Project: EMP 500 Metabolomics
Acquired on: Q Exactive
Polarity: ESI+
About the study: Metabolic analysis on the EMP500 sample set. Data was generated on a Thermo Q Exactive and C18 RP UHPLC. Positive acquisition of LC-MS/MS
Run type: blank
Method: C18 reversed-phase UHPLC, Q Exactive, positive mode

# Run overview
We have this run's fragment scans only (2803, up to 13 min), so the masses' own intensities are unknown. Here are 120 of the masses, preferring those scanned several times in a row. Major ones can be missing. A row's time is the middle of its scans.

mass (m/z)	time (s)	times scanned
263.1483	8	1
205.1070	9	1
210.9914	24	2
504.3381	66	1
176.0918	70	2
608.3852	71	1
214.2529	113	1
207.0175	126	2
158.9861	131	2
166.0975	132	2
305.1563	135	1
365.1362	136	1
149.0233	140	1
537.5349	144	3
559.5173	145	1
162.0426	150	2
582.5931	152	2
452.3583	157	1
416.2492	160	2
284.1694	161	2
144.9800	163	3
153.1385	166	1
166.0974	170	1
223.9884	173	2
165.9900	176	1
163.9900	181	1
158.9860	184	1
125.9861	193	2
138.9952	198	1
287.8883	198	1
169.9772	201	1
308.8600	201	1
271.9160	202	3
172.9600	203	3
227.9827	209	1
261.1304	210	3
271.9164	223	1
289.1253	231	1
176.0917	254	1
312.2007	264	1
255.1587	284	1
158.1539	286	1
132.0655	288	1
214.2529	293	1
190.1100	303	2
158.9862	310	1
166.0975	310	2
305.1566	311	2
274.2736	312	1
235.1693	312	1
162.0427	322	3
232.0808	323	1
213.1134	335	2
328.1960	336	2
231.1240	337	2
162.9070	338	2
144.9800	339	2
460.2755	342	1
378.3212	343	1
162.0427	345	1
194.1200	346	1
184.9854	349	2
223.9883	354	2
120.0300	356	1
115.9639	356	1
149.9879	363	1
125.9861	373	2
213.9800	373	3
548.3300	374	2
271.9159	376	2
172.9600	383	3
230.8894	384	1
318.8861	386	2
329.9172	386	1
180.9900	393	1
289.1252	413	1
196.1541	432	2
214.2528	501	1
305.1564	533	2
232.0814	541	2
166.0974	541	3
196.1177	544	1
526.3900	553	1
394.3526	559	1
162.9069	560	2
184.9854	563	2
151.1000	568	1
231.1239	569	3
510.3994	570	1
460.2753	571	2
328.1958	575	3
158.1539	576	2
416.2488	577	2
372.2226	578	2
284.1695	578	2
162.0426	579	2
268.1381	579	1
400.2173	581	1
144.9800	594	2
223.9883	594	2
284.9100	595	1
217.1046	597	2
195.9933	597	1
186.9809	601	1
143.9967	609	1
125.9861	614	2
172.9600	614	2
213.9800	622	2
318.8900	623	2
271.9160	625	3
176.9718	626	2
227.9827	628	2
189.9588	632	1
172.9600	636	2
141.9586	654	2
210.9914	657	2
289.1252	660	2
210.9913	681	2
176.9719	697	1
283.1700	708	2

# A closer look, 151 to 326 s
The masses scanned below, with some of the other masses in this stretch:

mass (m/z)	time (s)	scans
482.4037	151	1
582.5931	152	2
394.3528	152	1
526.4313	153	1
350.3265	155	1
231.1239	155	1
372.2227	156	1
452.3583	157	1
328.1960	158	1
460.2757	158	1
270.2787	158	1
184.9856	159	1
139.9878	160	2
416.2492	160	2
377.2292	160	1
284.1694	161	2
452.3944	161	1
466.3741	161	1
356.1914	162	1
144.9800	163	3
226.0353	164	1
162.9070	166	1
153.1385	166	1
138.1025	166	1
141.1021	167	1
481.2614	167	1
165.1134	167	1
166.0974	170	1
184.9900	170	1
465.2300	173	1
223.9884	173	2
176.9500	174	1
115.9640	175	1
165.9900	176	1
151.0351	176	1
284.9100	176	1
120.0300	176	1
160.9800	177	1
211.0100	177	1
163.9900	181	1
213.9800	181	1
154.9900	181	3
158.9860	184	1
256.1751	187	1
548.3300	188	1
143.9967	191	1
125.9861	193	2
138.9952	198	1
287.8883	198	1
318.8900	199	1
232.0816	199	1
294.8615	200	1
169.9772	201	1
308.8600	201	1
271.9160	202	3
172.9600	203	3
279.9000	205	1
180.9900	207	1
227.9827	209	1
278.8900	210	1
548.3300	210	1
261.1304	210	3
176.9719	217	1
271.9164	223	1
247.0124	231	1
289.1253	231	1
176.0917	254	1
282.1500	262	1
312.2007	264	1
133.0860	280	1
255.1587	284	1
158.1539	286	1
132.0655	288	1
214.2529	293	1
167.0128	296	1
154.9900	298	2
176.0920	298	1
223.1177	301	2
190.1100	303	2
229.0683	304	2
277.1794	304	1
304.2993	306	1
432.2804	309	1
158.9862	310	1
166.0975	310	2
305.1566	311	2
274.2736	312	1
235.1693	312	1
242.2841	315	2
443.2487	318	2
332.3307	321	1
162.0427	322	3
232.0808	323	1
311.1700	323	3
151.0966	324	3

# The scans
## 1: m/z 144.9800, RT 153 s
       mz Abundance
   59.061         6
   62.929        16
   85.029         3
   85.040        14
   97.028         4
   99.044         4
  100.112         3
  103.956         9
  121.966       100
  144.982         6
No annotation.

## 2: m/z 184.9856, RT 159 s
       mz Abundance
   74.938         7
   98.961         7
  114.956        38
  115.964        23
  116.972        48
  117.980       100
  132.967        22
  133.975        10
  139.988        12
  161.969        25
Reads as inorganic or metal-containing ion. Confidence 0.80.

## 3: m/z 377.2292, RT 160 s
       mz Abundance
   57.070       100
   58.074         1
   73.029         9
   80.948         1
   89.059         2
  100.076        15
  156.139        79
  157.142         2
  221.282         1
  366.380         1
By mass alone: 73.029 C3H5O2+, 57.070 C4H9+. Candidate ion formulas, none certain: C17H33N2O7+ 0.21.

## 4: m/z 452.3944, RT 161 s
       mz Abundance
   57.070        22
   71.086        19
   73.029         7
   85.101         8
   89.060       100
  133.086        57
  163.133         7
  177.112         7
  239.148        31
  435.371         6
[M+NH4]+ of C24H50O6; a weak lead is CCCCCCCCCCCCCCOCCOCCOCCOCCOCCO or something close to it. Confidence 0.54. Class: Organooxygen compounds.
Peaks:
  57.070 C4H9+
  71.086 C5H11+
  73.029 C3H5O2+
  85.101 C6H13+
  163.133 C8H19O3+
  239.148 C10H23O6+
  435.371 C24H51O6+ (loss of NH3)

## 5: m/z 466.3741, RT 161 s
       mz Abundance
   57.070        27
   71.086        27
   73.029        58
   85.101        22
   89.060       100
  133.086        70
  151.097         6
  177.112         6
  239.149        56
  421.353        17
Likely formula C24H48O7 ([M+NH4]+, ion C24H52NO7+). Confidence 0.83. Class: Carboxylic acids and derivatives. This scan alone may not settle the call.
Structure candidates for C24H48O7 [M+NH4]+, most likely first:
  CCCCCCCCCCCCCC(=O)OCCOCCOCCOCCOCCO, p=6%
  CCCCCCCCCCCCCOCCOCCOCCOCCOCCOC=O (in silico), p=5%
  CCCCCCCCCCCCOCCOCCOCCOCCOCCOC(C)=O, p=3%
  not listed, p=86%
Peaks:
  57.070 C4H9+
  71.086 C5H11+
  73.029 C3H5O2+
  85.101 C6H13+
  151.097 C6H15O4+
  239.149 C10H23O6+
  421.353 C23H49O6+ (loss of CH3NO)

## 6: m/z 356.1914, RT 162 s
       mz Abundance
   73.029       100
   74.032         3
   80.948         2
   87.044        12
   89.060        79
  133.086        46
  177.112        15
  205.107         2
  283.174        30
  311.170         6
Tentative composition C14H30NO9+. Confidence 0.51.
Structure candidates for C14H26O9 [M+NH4]+, most likely first:
  O=COCCOCCOCCOCCOCCOCCOC=O (in silico), p=9%
  O=C(O)CCOCCOCCOCCOCCOCCC(=O)O, p=4%
  not listed, p=87%
Peaks:
  73.029 C3H5O2+
  87.044 C4H7O2+
  89.060 C4H9O2+
  177.112 C8H17O4+
  283.174 C12H27O7+ (loss of C2H3NO2)
  311.170 C13H27O8+ (loss of CH3NO)

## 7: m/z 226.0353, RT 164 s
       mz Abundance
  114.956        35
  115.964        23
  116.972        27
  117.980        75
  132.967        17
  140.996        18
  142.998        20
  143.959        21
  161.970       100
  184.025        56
Neutral losses: C2H2O to 184.025. By mass alone: 142.998 C5H3O5+.

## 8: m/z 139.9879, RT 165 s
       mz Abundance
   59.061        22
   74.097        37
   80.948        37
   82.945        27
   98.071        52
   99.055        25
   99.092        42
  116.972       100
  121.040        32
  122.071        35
Not annotated.

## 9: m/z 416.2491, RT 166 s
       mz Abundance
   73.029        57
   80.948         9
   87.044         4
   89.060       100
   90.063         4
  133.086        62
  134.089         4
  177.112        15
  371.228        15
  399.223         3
Likely formula C17H34O10 ([M+NH4]+, ion C17H38NO10+). Confidence 0.89. Class: Carboxylic acids and derivatives.
Structure candidates for C17H34O10 [M+NH4]+, most likely first:
  O=COCCOCCOCCOCCOCCOCCOCCOCCO (in silico), p=21%
  not listed, p=79%
Peaks:
  73.029 C3H5O2+
  87.044 C4H7O2+
  89.060 C4H9O2+
  177.112 C8H17O4+
  371.228 C16H35O9+ (loss of CH3NO)

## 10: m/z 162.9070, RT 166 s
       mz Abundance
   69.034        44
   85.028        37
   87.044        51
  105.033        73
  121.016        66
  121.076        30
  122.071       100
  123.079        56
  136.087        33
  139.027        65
Unknown.

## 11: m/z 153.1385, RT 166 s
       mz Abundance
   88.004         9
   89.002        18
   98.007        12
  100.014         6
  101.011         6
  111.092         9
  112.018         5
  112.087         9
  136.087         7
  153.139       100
Tentative composition C9H17N2+. This scan alone may not settle the call.

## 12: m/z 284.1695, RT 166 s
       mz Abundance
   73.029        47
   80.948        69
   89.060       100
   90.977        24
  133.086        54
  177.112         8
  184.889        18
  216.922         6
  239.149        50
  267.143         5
Likely formula C11H22O7 ([M+NH4]+, ion C11H26NO7+). Confidence 0.90. Class: Carboxylic acids and derivatives.
Structure candidates for C11H22O7 [M+NH4]+, most likely first:
  O=COCCOCCOCCOCCOCCO (in silico), p=18%
  not listed, p=82%
Peaks:
  73.029 C3H5O2+
  89.060 C4H9O2+
  177.112 C8H17O4+
  239.149 C10H23O6+ (loss of CH3NO)
  267.143 C11H23O7+ (loss of NH3)

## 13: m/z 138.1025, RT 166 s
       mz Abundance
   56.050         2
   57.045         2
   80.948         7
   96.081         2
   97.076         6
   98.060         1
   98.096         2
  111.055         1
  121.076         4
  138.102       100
Tentative composition C7H12N3+. Confidence 0.80.
Peaks:
  56.050 C3H6N+ (loss of C4H6N2)
  57.045 C2H5N2+ (loss of C5H7N)
  96.081 C6H10N+ (loss of CH2N2)
  97.076 C5H9N2+ (loss of C2H3N)
  98.096 C6H12N+ (loss of CN2)
  121.076 C7H9N2+ (loss of NH3)
  138.102 C7H12N3+ (precursor)

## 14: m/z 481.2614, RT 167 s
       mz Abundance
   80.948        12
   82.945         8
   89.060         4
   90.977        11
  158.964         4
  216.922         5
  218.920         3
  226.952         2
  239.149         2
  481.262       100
Ion formula C20H42NaO11+; adduct and structure open. Another ion of the same compound would help confirm this.

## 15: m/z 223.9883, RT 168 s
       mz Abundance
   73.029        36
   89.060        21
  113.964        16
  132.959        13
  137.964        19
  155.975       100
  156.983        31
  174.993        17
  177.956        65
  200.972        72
Reads as inorganic or metal-containing ion. Confidence 0.80.

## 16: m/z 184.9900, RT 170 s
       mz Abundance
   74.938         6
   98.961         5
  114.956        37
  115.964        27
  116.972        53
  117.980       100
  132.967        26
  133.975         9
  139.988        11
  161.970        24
Reads as inorganic or metal-containing ion. Confidence 0.80.

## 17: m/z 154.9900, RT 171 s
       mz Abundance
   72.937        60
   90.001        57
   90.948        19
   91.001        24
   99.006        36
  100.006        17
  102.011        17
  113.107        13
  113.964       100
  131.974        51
Probably not a sample metabolite as such: iron adduct ion, FeC4H7N2O+. Confidence 0.93.

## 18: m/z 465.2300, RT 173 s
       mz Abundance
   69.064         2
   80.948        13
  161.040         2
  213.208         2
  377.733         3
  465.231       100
Tentative composition C19H38NaO11+. Another ion of the same compound would help confirm this.

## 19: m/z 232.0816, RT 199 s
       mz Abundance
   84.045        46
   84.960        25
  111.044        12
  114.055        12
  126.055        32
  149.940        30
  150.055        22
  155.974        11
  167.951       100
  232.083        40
By mass alone: 114.055 C5H8NO2+, 84.045 C4H6NO+. Possible markers: 84.045 (glutamate or glutamine fragment).

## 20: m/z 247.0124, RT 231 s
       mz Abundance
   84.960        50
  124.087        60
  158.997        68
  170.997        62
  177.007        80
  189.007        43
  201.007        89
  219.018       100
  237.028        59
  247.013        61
Reads as metal adduct ion. Confidence 0.87.

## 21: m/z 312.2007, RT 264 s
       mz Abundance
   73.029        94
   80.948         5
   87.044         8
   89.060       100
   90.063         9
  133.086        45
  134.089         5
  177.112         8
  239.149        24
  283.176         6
By mass alone: 89.060 C4H9O2+, 87.044 C4H7O2+, 73.029 C3H5O2+. Possible markers: 89.060 (polyethylene glycol unit). Candidate ion formulas, none certain: C13H30NO7+ 0.32.

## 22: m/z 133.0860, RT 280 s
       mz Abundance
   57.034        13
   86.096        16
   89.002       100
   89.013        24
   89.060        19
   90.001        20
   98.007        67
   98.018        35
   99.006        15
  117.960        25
By mass alone: 89.060 C4H9O2+, 57.034 C3H5O+. Possible markers: 89.060 (polyethylene glycol unit).

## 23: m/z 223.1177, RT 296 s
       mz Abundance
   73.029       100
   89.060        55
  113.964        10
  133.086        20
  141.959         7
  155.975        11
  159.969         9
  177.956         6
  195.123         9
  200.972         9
[M+H]+ of C9H18O6, probably 2-[2-[2-(2-hydroxyethoxy)ethoxy]ethoxy]ethyl formate, O=COCCOCCOCCOCCO. Confidence 0.77. Class: Carboxylic acids and derivatives.
Structure candidates for C9H18O6 [M+H]+, most likely first:
  2-[2-[2-(2-hydroxyethoxy)ethoxy]ethoxy]ethyl formate, O=COCCOCCOCCOCCO, p=77%
  not listed, p=23%
Peaks:
  73.029 C3H5O2+
  89.060 C4H9O2+
  195.123 C8H19O5+ (loss of CO)

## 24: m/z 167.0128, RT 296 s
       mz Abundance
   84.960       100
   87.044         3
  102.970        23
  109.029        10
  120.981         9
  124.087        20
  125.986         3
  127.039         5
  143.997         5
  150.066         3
Probably not a sample metabolite as such: calcium adduct ion, CaC5H7N2O2+. Confidence 0.61.

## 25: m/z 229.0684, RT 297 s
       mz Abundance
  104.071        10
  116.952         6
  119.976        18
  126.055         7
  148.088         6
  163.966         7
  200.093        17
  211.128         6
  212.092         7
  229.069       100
No confident match or formula.

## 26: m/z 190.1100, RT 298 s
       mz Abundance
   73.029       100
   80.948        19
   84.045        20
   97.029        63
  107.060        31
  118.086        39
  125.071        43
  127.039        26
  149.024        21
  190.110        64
Tentative composition C9H12N5+. The call may need more than this one scan.

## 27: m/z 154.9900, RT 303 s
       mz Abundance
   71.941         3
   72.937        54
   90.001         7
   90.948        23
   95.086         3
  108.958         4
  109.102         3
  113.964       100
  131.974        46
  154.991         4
Reads as inorganic or metal-containing ion. Confidence 0.80.

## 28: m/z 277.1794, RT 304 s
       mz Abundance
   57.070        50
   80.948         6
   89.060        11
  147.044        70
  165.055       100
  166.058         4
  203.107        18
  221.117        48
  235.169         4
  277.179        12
[M+H]+ of C17H24O3; a weak lead is 3,5-Di-tert-butyl-4-hydroxycinnamic acid, (E)-, CC(C)(C)c1cc(C=CC(=O)O)cc(C(C)(C)C)c1O or something close to it. Confidence 0.52. Class: Cinnamic acids and derivatives.
Structure candidates for C17H24O3 [M+H]+, most likely first:
  3,5-Di-tert-butyl-4-hydroxycinnamic acid, (E)-, CC(C)(C)c1cc(C=CC(=O)O)cc(C(C)(C)C)c1O, p=41%
  6,8-ditert-butyl-2-hydroxy-2,3-dihydrochromen-4-one, CC(C)(C)c1cc2c(c(C(C)(C)C)c1)OC(O)CC2=O, p=4%
  not listed, p=55%
Peaks:
  57.070 C4H9+
  147.044 C9H7O2+
  165.055 C9H9O3+
  203.107 C13H15O2+ (loss of C4H10O)
  221.117 C13H17O3+ (loss of C4H8)
  277.179 C17H25O3+ (precursor)

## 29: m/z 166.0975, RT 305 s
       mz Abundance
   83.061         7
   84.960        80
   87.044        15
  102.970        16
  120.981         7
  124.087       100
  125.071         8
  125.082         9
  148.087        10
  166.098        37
Tentative composition C8H12N3O+.

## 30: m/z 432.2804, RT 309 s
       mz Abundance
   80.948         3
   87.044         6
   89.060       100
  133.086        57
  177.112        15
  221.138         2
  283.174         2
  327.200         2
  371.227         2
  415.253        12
[M+NH4]+ of C18H38O10, probably Nonaethylene glycol, OCCOCCOCCOCCOCCOCCOCCOCCOCCO. Confidence 0.88. Class: Organooxygen compounds.
Structure candidates for C18H38O10 [M+NH4]+, most likely first:
  Nonaethylene glycol, OCCOCCOCCOCCOCCOCCOCCOCCOCCO, p=88%
  not listed, p=12%
Peaks:
  87.044 C4H7O2+
  89.060 C4H9O2+
  177.112 C8H17O4+
  415.253 C18H39O10+ (loss of NH3)

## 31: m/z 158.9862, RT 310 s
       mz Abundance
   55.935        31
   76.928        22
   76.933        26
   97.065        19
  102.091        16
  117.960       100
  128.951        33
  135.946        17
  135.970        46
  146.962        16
Reads as inorganic or metal-containing ion. Confidence 0.80.

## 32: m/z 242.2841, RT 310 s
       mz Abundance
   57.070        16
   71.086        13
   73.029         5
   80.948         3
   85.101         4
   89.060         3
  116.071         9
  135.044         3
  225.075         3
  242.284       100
Ion formula C16H36N+; adduct and structure open.

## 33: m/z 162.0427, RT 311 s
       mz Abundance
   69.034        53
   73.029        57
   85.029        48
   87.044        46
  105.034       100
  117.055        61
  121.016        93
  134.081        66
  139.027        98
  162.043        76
By mass alone: 87.044 C4H7O2+, 85.029 C4H5O2+.

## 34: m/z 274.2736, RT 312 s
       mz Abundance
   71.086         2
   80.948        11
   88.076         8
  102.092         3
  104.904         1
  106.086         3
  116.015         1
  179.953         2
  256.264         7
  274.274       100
Ion formula C16H36NO2+; adduct and structure open. Confidence 1.00. Class: Fatty Acyls.
Peaks:
  71.086 C5H11+
  256.264 C16H34NO+ (loss of H2O)
  274.274 C16H36NO2+ (precursor)

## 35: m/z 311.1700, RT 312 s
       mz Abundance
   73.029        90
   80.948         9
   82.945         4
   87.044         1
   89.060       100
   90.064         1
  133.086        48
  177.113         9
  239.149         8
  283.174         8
[M+H]+ of C13H26O8, probably O=COCCOCCOCCOCCOCCOCCO. Confidence 0.71. Class: Carboxylic acids and derivatives.
Structure candidates for C13H26O8 [M+H]+, most likely first:
  O=COCCOCCOCCOCCOCCOCCO, p=71%
  O=C(O)CCOCCOCCOCCOCCOCCO, p=3%
  not listed, p=26%
Peaks:
  73.029 C3H5O2+
  89.060 C4H9O2+
  177.113 C8H17O4+
  239.149 C10H23O6+ (loss of C3H4O2)
  283.174 C12H27O7+ (loss of CO)

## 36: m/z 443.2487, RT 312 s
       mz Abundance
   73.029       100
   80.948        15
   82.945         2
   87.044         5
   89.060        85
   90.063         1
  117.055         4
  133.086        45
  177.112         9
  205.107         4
Likely formula C19H38O11 ([M+H]+, ion C19H39O11+). Confidence 0.76.
Structure candidates for C19H38O11 [M+H]+, most likely first:
  O=COCCOCCOCCOCCOCCOCCOCCOCCOCCO (in silico), p=17%
  O=C(O)CCOCCOCCOCCOCCOCCOCCOCCOCCO, p=5%
  not listed, p=78%
Peaks:
  73.029 C3H5O2+
  87.044 C4H7O2+
  89.060 C4H9O2+
  177.112 C8H17O4+

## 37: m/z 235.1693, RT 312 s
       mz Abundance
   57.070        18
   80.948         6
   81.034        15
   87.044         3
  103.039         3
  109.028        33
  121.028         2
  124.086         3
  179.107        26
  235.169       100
[M+H]+ of C15H22O2: 3,5-Ditert-butyl-4-hydroxybenzaldehyde, CC(C)(C)c1cc(C=O)cc(C(C)(C)C)c1O. Confidence 0.93. Class: Organooxygen compounds.
Structure candidates for C15H22O2 [M+H]+, most likely first:
  3,5-Ditert-butyl-4-hydroxybenzaldehyde, CC(C)(C)c1cc(C=O)cc(C(C)(C)C)c1O, p=93%
  not listed, p=7%
Peaks:
  57.070 C4H9+
  81.034 C5H5O+
  87.044 C4H7O2+
  109.028 C6H5O2+
  121.028 C7H5O2+
  179.107 C11H15O2+ (loss of C4H8)
  235.169 C15H23O2+ (precursor)

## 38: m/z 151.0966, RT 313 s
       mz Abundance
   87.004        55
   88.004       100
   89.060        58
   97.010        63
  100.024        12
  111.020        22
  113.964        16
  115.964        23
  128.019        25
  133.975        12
Ion formula C6H15O4+; adduct and structure open. Some main peaks are unassigned, so the spectrum may be mixed.

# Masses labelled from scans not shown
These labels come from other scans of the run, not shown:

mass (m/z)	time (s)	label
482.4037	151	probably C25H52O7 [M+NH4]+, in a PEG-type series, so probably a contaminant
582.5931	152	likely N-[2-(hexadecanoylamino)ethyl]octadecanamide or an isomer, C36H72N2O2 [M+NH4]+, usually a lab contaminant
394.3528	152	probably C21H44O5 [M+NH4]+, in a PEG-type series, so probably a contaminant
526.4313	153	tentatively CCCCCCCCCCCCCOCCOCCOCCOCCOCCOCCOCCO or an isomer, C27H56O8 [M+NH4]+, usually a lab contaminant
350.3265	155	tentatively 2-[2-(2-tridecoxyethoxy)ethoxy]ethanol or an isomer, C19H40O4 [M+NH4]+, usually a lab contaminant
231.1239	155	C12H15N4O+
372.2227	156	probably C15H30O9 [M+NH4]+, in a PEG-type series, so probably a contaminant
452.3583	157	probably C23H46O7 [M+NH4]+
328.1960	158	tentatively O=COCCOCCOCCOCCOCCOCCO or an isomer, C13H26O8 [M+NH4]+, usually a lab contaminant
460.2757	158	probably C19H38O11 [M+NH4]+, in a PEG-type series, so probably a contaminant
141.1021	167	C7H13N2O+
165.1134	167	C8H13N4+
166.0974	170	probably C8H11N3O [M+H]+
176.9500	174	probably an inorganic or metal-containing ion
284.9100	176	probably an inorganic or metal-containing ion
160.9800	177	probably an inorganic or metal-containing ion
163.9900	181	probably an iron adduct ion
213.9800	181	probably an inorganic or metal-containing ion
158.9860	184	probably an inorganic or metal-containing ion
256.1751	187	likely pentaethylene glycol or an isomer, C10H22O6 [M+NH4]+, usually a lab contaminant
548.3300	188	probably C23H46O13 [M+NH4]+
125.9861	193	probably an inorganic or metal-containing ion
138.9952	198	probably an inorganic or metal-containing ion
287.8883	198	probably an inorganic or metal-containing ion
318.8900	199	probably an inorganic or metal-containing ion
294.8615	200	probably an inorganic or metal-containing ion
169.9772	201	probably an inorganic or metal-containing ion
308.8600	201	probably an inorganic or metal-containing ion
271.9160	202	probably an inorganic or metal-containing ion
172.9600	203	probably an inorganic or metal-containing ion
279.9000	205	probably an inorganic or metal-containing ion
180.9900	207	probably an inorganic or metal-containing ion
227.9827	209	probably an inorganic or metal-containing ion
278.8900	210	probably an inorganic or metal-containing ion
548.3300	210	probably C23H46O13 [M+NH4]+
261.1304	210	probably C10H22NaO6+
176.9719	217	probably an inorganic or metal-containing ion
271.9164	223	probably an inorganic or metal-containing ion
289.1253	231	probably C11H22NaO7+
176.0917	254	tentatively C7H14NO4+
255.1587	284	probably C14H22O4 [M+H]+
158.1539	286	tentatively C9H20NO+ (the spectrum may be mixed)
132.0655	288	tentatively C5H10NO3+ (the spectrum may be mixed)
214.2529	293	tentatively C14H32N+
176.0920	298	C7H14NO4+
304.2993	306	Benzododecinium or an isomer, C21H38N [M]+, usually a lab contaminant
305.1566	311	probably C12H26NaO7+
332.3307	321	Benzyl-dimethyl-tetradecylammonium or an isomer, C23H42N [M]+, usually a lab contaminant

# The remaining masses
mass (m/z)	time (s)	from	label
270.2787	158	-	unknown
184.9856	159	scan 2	probably an inorganic or metal-containing ion
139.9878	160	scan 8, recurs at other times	unknown (perhaps background, or a peak's tail)
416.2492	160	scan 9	probably C17H34O10 [M+NH4]+, in a PEG-type series, so probably a contaminant
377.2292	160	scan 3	unknown
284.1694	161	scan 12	probably C11H22O7 [M+NH4]+, in a PEG-type series, so probably a contaminant
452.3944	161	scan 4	tentatively CCCCCCCCCCCCCCOCCOCCOCCOCCOCCO or an isomer, C24H50O6 [M+NH4]+, usually a lab contaminant
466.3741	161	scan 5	probably C24H48O7 [M+NH4]+
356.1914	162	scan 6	tentatively C14H30NO9+
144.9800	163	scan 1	unknown
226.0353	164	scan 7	unknown
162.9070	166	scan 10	unknown
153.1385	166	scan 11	tentatively C9H17N2+
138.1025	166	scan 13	tentatively C7H12N3+
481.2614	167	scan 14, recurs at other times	probably C20H42NaO11+ (perhaps background, or a peak's tail)
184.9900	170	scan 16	probably an inorganic or metal-containing ion
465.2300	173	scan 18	tentatively C19H38NaO11+
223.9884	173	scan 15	probably an inorganic or metal-containing ion
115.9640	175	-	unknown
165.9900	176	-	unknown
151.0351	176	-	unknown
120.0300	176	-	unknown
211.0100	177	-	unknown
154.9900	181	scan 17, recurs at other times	probably an iron adduct ion (perhaps background, or a peak's tail)
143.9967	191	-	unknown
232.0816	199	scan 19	unknown
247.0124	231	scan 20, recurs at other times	probably a metal adduct ion (perhaps background, or a peak's tail)
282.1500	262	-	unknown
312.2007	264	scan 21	unknown
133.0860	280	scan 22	unknown
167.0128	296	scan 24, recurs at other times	probably a calcium adduct ion (perhaps background, or a peak's tail)
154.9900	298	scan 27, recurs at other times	probably an inorganic or metal-containing ion (perhaps background, or a peak's tail)
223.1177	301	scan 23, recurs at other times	likely 2-[2-[2-(2-hydroxyethoxy)ethoxy]ethoxy]ethyl formate, C9H18O6 [M+H]+, usually a lab contaminant (perhaps background, or a peak's tail)
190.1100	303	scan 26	tentatively C9H12N5+
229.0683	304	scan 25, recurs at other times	unknown (perhaps background, or a peak's tail)
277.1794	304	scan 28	tentatively 3,5-Di-tert-butyl-4-hydroxycinnamic acid, (E)- or an isomer, C17H24O3 [M+H]+, usually a lab contaminant
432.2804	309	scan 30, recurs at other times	likely Nonaethylene glycol, C18H38O10 [M+NH4]+, usually a lab contaminant (perhaps background, or a peak's tail)
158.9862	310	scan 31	probably an inorganic or metal-containing ion
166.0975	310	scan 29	tentatively C8H12N3O+
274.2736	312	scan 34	C16H36NO2+
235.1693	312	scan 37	3,5-Ditert-butyl-4-hydroxybenzaldehyde, C15H22O2 [M+H]+, usually a lab contaminant
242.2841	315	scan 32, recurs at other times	probably C16H36N+ (perhaps background, or a peak's tail)
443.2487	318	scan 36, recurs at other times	probably C19H38O11 [M+H]+ (perhaps background, or a peak's tail)
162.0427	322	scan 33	unknown
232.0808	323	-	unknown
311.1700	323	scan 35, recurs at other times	likely O=COCCOCCOCCOCCOCCOCCO, C13H26O8 [M+H]+, usually a lab contaminant (perhaps background, or a peak's tail)
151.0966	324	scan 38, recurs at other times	probably C6H15O4+ (the spectrum may be mixed) (perhaps background, or a peak's tail)